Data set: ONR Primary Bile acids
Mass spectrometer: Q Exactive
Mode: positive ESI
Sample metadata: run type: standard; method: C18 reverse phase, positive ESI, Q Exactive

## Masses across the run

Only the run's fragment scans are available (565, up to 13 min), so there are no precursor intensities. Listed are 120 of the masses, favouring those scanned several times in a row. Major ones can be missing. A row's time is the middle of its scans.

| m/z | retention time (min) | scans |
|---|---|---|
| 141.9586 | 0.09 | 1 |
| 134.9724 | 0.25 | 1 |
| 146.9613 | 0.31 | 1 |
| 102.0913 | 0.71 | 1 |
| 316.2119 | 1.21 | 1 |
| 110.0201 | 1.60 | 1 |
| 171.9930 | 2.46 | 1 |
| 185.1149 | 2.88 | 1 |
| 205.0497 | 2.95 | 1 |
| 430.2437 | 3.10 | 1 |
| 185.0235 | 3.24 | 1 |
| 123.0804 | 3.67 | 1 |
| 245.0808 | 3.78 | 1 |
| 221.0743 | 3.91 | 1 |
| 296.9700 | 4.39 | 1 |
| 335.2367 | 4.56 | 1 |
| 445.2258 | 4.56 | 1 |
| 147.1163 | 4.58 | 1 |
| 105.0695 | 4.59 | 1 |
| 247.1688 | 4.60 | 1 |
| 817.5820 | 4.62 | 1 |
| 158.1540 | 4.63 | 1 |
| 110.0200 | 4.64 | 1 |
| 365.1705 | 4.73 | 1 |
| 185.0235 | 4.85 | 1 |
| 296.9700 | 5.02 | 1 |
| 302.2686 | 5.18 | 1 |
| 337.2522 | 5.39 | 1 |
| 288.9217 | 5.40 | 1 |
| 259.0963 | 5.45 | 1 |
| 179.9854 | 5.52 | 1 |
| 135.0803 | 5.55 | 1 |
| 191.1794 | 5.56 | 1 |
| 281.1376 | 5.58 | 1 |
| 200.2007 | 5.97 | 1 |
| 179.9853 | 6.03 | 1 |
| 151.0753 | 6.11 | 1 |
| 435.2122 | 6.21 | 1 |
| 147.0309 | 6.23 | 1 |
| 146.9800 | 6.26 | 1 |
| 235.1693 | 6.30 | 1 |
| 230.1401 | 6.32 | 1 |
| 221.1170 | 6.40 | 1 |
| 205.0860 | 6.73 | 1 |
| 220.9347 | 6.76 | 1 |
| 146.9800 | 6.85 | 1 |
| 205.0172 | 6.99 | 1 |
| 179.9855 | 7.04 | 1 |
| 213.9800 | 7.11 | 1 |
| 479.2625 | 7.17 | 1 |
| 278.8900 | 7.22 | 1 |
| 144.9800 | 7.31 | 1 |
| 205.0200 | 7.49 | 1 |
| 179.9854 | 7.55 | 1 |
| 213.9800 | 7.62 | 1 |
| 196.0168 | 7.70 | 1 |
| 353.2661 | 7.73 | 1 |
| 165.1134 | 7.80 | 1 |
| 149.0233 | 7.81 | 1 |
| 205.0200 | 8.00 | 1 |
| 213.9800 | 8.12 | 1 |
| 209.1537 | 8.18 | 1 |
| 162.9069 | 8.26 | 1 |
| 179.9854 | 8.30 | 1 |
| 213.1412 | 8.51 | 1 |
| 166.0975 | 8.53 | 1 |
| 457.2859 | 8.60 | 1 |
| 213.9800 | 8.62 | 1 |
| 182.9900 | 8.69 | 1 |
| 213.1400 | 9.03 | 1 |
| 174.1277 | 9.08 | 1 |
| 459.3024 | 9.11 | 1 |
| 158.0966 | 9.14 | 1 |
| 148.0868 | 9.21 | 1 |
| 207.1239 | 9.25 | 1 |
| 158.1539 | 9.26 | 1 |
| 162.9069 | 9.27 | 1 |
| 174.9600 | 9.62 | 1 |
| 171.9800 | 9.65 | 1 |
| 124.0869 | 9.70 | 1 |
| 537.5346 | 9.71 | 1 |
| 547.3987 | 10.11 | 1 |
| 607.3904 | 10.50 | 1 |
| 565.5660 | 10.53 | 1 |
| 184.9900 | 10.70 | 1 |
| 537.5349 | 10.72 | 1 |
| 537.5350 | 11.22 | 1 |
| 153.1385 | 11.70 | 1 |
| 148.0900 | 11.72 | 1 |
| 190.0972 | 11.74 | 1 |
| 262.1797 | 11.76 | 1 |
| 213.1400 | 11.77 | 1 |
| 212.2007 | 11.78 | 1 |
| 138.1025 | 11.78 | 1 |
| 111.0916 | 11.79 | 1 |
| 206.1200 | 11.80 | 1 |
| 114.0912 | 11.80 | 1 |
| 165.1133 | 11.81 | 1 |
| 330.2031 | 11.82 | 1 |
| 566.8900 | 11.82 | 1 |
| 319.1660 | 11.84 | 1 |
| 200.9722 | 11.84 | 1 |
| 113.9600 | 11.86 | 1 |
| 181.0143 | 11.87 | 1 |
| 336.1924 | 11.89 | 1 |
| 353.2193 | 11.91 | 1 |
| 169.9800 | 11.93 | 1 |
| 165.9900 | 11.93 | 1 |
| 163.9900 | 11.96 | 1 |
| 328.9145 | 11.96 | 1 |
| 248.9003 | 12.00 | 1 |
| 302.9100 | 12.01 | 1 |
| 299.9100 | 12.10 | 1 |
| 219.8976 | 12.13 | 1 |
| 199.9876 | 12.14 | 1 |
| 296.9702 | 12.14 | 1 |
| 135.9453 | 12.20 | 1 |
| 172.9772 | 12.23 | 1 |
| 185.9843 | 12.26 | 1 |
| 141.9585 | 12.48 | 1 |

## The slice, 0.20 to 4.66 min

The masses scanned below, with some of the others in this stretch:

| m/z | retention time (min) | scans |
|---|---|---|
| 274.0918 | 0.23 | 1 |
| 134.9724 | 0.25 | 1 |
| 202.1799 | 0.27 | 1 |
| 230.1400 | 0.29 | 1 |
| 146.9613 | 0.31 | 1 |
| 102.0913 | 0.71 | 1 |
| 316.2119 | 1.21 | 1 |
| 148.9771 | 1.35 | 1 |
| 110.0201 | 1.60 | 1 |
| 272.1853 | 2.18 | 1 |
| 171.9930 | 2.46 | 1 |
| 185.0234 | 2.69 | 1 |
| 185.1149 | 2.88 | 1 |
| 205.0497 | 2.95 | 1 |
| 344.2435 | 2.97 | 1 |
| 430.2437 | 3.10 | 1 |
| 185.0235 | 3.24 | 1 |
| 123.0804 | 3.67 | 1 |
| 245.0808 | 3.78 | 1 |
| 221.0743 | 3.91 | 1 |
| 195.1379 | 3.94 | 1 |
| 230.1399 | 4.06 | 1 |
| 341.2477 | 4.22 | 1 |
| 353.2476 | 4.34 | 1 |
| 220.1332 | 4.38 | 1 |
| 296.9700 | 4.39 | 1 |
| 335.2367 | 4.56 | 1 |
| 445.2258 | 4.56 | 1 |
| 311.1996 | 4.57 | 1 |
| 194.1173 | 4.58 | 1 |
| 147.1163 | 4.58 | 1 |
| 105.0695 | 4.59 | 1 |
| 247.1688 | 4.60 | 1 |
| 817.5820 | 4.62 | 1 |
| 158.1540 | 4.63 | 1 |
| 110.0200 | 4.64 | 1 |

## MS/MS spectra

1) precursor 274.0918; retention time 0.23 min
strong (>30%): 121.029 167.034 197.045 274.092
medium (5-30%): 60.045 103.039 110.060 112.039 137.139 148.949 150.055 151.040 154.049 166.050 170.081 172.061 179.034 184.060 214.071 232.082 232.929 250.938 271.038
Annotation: The ion is C11H16NO7+. Likely class: Organooxygen compounds.
Assigned peaks:
  60.045 = C2H6NO+
  103.039 = C4H7O3+ loss of C7H9NO4
  110.060 = C6H8NO+ loss of C5H8O6
  112.039 = C5H6NO2+ loss of C6H10O5
  121.029 = C7H5O2+ loss of C4H11NO5
  150.055 = C8H8NO2+ loss of C3H8O5
  151.040 = C8H7O3+ loss of C3H9NO4
  154.049 = C7H8NO3+ loss of C4H8O4
  166.050 = C8H8NO3+ loss of C3H8O4
  167.034 = C8H7O4+ loss of C3H9NO3
  170.081 = C8H12NO3+ loss of C3H4O4
  172.061 = C7H10NO4+ loss of C4H6O3
  179.034 = C9H7O4+
  184.060 = C8H10NO4+ loss of C3H6O3
  197.045 = C9H9O5+ loss of C2H7NO2
  214.071 = C9H12NO5+ loss of C2H4O2
  232.082 = C9H14NO6+ loss of C2H2O
  274.092 = precursor

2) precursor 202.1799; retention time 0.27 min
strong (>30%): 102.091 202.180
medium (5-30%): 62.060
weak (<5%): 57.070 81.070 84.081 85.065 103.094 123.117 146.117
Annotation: Level 2: 4-Hydroxy-1-(2-hydroxyethyl)-2,2,6,6-tetramethylpiperidine | C11H23NO2 | [M+H]+ | CC1(C)CC(O)CC(C)(C)N1CCO.
Assigned peaks:
  62.060 = C2H8NO+ loss of C9H16O
  81.070 = C6H9+
  84.081 = C5H10N+ tetrahydropyridinium (piperidine type)
  85.065 = C5H9O+ loss of C6H15NO
  102.091 = C5H12NO+ loss of C6H12O
  123.117 = C9H15+
  146.117 = C7H16NO2+ loss of C4H8
  202.180 = precursor

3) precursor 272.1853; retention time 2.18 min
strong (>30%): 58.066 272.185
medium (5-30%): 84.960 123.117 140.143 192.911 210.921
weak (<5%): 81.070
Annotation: Likely formula C14H25NO4 ([M+H]+, ion C14H26NO4+). Likely class: Fatty Acyls.
Assigned peaks:
  58.066 = C3H8N+
  123.117 = C9H15+ loss of C5H11NO4
  140.143 = C9H18N+ loss of C5H8O4
  272.185 = precursor
Candidates for C14H25NO4 [M+H]+, with the chance of each:
  COC(=O)CCC(=O)OC1CC(C)(C)NC(C)(C)C1 (25%)
  CC1(C)CC(OC(=O)CCCC(=O)O)CC(C)(C)N1 (23%)
  CC(CC(=O)OC1CC(C)(C)NC(C)(C)C1)C(=O)O (4%)
  something else (48%)

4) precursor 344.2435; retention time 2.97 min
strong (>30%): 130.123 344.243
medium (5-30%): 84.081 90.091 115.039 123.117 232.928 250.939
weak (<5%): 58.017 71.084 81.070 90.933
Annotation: Likely formula C18H33NO5 ([M+H]+, ion C18H34NO5+).
Assigned peaks:
  81.070 = C6H9+
  84.081 = C5H10N+
  90.091 = C4H12NO+
  115.039 = C5H7O3+
  123.117 = C9H15+
  130.123 = C7H16NO+
  344.243 = precursor

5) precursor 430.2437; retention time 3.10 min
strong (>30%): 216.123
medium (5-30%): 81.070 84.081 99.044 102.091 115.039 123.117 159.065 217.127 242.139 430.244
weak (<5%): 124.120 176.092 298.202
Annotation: The ion is C21H36NO8+. Likely class: Carboxylic acids and derivatives.
Assigned peaks:
  81.070 = C6H9+
  84.081 = C5H10N+
  99.044 = C5H7O2+
  102.091 = C5H12NO+
  115.039 = C5H7O3+
  123.117 = C9H15+
  159.065 = C7H11O4+
  216.123 = C10H18NO4+
  242.139 = C12H20NO4+ loss of C9H16O4
  430.244 = precursor

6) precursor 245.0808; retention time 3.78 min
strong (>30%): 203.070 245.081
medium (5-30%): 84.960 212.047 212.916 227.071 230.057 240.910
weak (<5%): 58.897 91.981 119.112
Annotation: Likely formula C14H12O4 ([M+H]+, ion C14H13O4+).
Assigned peaks:
  203.070 = C12H11O3+ loss of C2H2O
  212.047 = C13H8O3+•
  227.071 = C14H11O3+ loss of H2O
  230.057 = C13H10O4+•
  245.081 = precursor

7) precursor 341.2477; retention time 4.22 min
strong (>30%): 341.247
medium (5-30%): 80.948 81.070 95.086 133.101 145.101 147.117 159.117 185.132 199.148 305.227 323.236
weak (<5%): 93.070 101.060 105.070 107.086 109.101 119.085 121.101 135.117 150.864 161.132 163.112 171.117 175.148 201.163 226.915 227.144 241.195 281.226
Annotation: Likely formula C23H36O4 ([M+H-2H2O]+, ion C23H33O2+).
Assigned peaks:
  81.070 = C6H9+
  93.070 = C7H9+
  95.086 = C7H11+
  101.060 = C5H9O2+
  105.070 = C8H9+
  107.086 = C8H11+
  109.101 = C8H13+
  119.085 = C9H11+
  121.101 = C9H13+
  133.101 = C10H13+
  135.117 = C10H15+
  145.101 = C11H13+ loss of C12H20O2
  147.117 = C11H15+ loss of C12H18O2
  159.117 = C12H15+ loss of C11H18O2
  161.132 = C12H17+ loss of C11H16O2
  163.112 = C11H15O+ loss of C12H18O
  171.117 = C13H15+ loss of C10H18O2
  175.148 = C13H19+ loss of C10H14O2
  185.132 = C14H17+ loss of C9H16O2
  199.148 = C15H19+ loss of C8H14O2
  201.163 = C15H21+ loss of C8H12O2
  227.144 = C16H19O+ loss of C7H14O
  241.195 = C18H25+ loss of C5H8O2
  281.226 = C21H29+ loss of C2H4O2
  305.227 = C23H29+ loss of 2 H2O
  323.236 = C23H31O+ loss of H2O
  341.247 = precursor
Candidates for C23H36O4 [M+H-2H2O]+, with the chance of each:
  CC(CC(=O)O)C1CCC2C3C=CC4CC(O)CCC4(C)C3CC(O)C12C (8%)
  CC(CC(=O)O)C1C=CC2C3C(O)CC4CC(O)CCC4(C)C3CCC12C (in silico) (3%)
  something else (89%)

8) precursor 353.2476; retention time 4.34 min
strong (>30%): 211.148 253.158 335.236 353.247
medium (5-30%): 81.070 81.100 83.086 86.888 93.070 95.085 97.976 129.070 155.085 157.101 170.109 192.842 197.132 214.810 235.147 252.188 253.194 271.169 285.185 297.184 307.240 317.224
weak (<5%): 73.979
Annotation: The ion is C24H33O2+. Likely class: Steroids and steroid derivatives.
Assigned peaks:
  81.070 = C6H9+
  83.086 = C6H11+
  93.070 = C7H9+
  95.085 = C7H11+
  129.070 = C10H9+
  155.085 = C12H11+ loss of C12H22O2
  157.101 = C12H13+ loss of C12H20O2
  170.109 = C13H14+•
  197.132 = C15H17+ loss of C9H16O2
  211.148 = C16H19+ loss of C8H14O2
  252.188 = C19H24+•
  253.158 = C18H21O+ loss of C6H12O
  253.194 = C19H25+ loss of C5H8O2
  271.169 = C18H23O2+ loss of C6H10
  285.185 = C19H25O2+ loss of C5H8
  297.184 = C20H25O2+ loss of C4H8
  335.236 = C24H31O+ loss of H2O
  353.247 = precursor

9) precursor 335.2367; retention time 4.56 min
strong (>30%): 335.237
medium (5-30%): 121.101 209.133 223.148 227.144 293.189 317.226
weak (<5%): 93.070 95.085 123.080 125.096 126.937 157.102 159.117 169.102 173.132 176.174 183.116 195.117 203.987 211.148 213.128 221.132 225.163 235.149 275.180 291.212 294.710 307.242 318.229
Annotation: Ion formula probably C24H31O+. Possibly formed in the source.
Assigned peaks:
  93.070 = C7H9+
  95.085 = C7H11+
  121.101 = C9H13+
  123.080 = C8H11O+
  125.096 = C8H13O+
  157.102 = C12H13+ loss of C12H18O
  159.117 = C12H15+ loss of C12H16O
  169.102 = C13H13+ loss of C11H18O
  173.132 = C13H17+ loss of C11H14O
  195.117 = C15H15+ loss of C9H16O
  209.133 = C16H17+ loss of C8H14O
  211.148 = C16H19+ loss of C8H12O
  221.132 = C17H17+ loss of C7H14O
  223.148 = C17H19+ loss of C7H12O
  225.163 = C17H21+ loss of C7H10O
  227.144 = C16H19O+ loss of C8H12
  235.149 = C18H19+ loss of C6H12O
  275.180 = C21H23+ loss of C3H8O
  291.212 = C22H27+ loss of C2H4O
  293.189 = C21H25O+ loss of C3H6
  307.242 = C23H31+ loss of CO
  317.226 = C24H29+ loss of H2O
  335.237 = precursor

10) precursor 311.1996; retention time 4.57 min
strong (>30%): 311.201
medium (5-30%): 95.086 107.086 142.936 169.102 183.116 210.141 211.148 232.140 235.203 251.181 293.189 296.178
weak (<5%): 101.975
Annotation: Formula C21H26O2 ([M+H]+), rings plus double bonds: 9. No structure assigned.
Assigned peaks:
  95.086 = C7H11+
  107.086 = C8H11+
  169.102 = C13H13+ loss of C8H14O2
  183.116 = C14H15+ loss of C7H12O2
  210.141 = C16H18+•
  211.148 = C16H19+ loss of C5H8O2
  293.189 = C21H25O+ loss of H2O
  296.178 = C20H24O2+•
  311.201 = precursor

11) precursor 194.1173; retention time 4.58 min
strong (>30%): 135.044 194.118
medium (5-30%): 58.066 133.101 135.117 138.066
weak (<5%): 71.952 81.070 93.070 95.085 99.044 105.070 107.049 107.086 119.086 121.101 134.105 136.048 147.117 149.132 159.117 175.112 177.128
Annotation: The ion is C11H16NO2+.
Assigned peaks:
  58.066 = C3H8N+ loss of C8H8O2
  95.085 = C7H11+ loss of C4H5NO2
  107.049 = C7H7O+ loss of C4H9NO
  107.086 = C8H11+ loss of C3H5NO2
  133.101 = C10H13+ loss of CH3NO2
  135.044 = C8H7O2+ loss of C3H9N
  135.117 = C10H15+ loss of CHNO2
  194.118 = precursor

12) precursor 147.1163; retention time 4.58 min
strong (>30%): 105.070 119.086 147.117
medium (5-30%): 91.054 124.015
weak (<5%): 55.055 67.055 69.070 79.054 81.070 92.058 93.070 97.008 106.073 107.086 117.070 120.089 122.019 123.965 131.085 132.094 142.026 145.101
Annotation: The ion is C11H15+.
Assigned peaks:
  55.055 = C4H7+ loss of C7H8
  67.055 = C5H7+ loss of C6H8
  79.054 = C6H7+ loss of C5H8
  81.070 = C6H9+ loss of C5H6
  91.054 = C7H7+ loss of C4H8
  93.070 = C7H9+ loss of C4H6
  105.070 = C8H9+ loss of C3H6
  107.086 = C8H11+ loss of C3H4
  119.086 = C9H11+ loss of C2H4
  147.117 = precursor

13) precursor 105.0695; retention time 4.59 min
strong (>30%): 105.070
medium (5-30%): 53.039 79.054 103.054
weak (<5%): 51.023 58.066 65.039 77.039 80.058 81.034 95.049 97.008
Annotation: The ion is C8H9+.
Assigned peaks:
  53.039 = C4H5+ loss of C4H4
  79.054 = C6H7+ loss of C2H2
  105.070 = precursor

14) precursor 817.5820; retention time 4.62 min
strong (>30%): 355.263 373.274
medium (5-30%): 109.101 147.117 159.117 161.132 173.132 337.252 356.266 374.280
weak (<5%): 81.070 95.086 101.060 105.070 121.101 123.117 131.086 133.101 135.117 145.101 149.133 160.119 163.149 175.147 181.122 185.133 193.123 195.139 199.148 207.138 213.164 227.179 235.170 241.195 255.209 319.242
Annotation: The ion is C48H81O10+. Likely class: Steroids and steroid derivatives.
Assigned peaks:
  81.070 = C6H9+
  95.086 = C7H11+
  109.101 = C8H13+
  121.101 = C9H13+
  135.117 = C10H15+
  145.101 = C11H13+
  147.117 = C11H15+
  159.117 = C12H15+
  161.132 = C12H17+
  173.132 = C13H17+
  199.148 = C15H19+
  207.138 = C13H19O2+
  213.164 = C16H21+
  337.252 = C24H33O+
  355.263 = C24H35O2+
  373.274 = C24H37O3+

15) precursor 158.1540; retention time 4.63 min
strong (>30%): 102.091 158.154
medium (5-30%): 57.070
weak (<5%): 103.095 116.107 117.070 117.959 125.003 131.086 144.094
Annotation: Likely formula C9H19NO ([M+H]+, ion C9H20NO+).
Assigned peaks:
  57.070 = C4H9+ loss of C5H11NO
  102.091 = C5H12NO+ loss of C4H8
  158.154 = precursor

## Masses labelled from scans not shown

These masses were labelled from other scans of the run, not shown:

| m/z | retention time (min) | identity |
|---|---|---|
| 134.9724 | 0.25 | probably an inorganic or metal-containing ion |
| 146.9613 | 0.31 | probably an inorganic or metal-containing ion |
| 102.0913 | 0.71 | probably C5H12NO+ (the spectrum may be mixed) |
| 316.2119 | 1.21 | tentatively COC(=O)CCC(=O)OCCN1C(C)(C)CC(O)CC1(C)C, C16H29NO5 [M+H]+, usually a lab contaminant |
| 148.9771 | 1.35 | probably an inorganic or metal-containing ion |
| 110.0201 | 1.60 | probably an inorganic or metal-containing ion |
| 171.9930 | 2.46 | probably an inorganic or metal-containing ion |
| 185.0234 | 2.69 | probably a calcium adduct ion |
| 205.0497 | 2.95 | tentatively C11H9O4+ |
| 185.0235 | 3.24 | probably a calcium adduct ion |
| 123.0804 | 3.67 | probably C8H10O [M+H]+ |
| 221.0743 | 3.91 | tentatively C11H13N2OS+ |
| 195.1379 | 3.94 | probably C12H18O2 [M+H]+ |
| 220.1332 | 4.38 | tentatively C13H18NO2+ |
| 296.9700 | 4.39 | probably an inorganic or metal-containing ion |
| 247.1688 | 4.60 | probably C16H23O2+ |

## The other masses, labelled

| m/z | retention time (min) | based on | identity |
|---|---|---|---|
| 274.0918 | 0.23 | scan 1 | C11H16NO7+ |
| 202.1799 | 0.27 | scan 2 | putatively 4-Hydroxy-1-(2-hydroxyethyl)-2,2,6,6-tetramethylpiperidine, C11H23NO2 [M+H]+, usually a lab contaminant |
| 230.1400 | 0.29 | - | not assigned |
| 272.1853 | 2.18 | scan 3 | probably C14H25NO4 [M+H]+ |
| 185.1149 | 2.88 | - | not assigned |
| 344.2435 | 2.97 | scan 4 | probably C18H33NO5 [M+H]+ |
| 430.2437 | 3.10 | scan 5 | C21H36NO8+ |
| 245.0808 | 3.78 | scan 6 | probably C14H12O4 [M+H]+ |
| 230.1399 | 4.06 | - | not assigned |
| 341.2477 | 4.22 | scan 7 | probably C23H36O4 [M+H-2H2O]+ |
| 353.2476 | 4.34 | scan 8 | C24H33O2+ |
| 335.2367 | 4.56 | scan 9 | tentatively C24H31O+ |
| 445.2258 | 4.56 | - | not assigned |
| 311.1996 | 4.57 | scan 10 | probably C21H26O2 [M+H]+ |
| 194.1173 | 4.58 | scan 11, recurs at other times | C11H16NO2+ (perhaps background, or a peak's tail) |
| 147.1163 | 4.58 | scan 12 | C11H15+ |
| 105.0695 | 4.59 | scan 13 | C8H9+ |
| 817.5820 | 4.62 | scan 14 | C48H81O10+ |
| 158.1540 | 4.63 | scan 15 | probably C9H19NO [M+H]+ |
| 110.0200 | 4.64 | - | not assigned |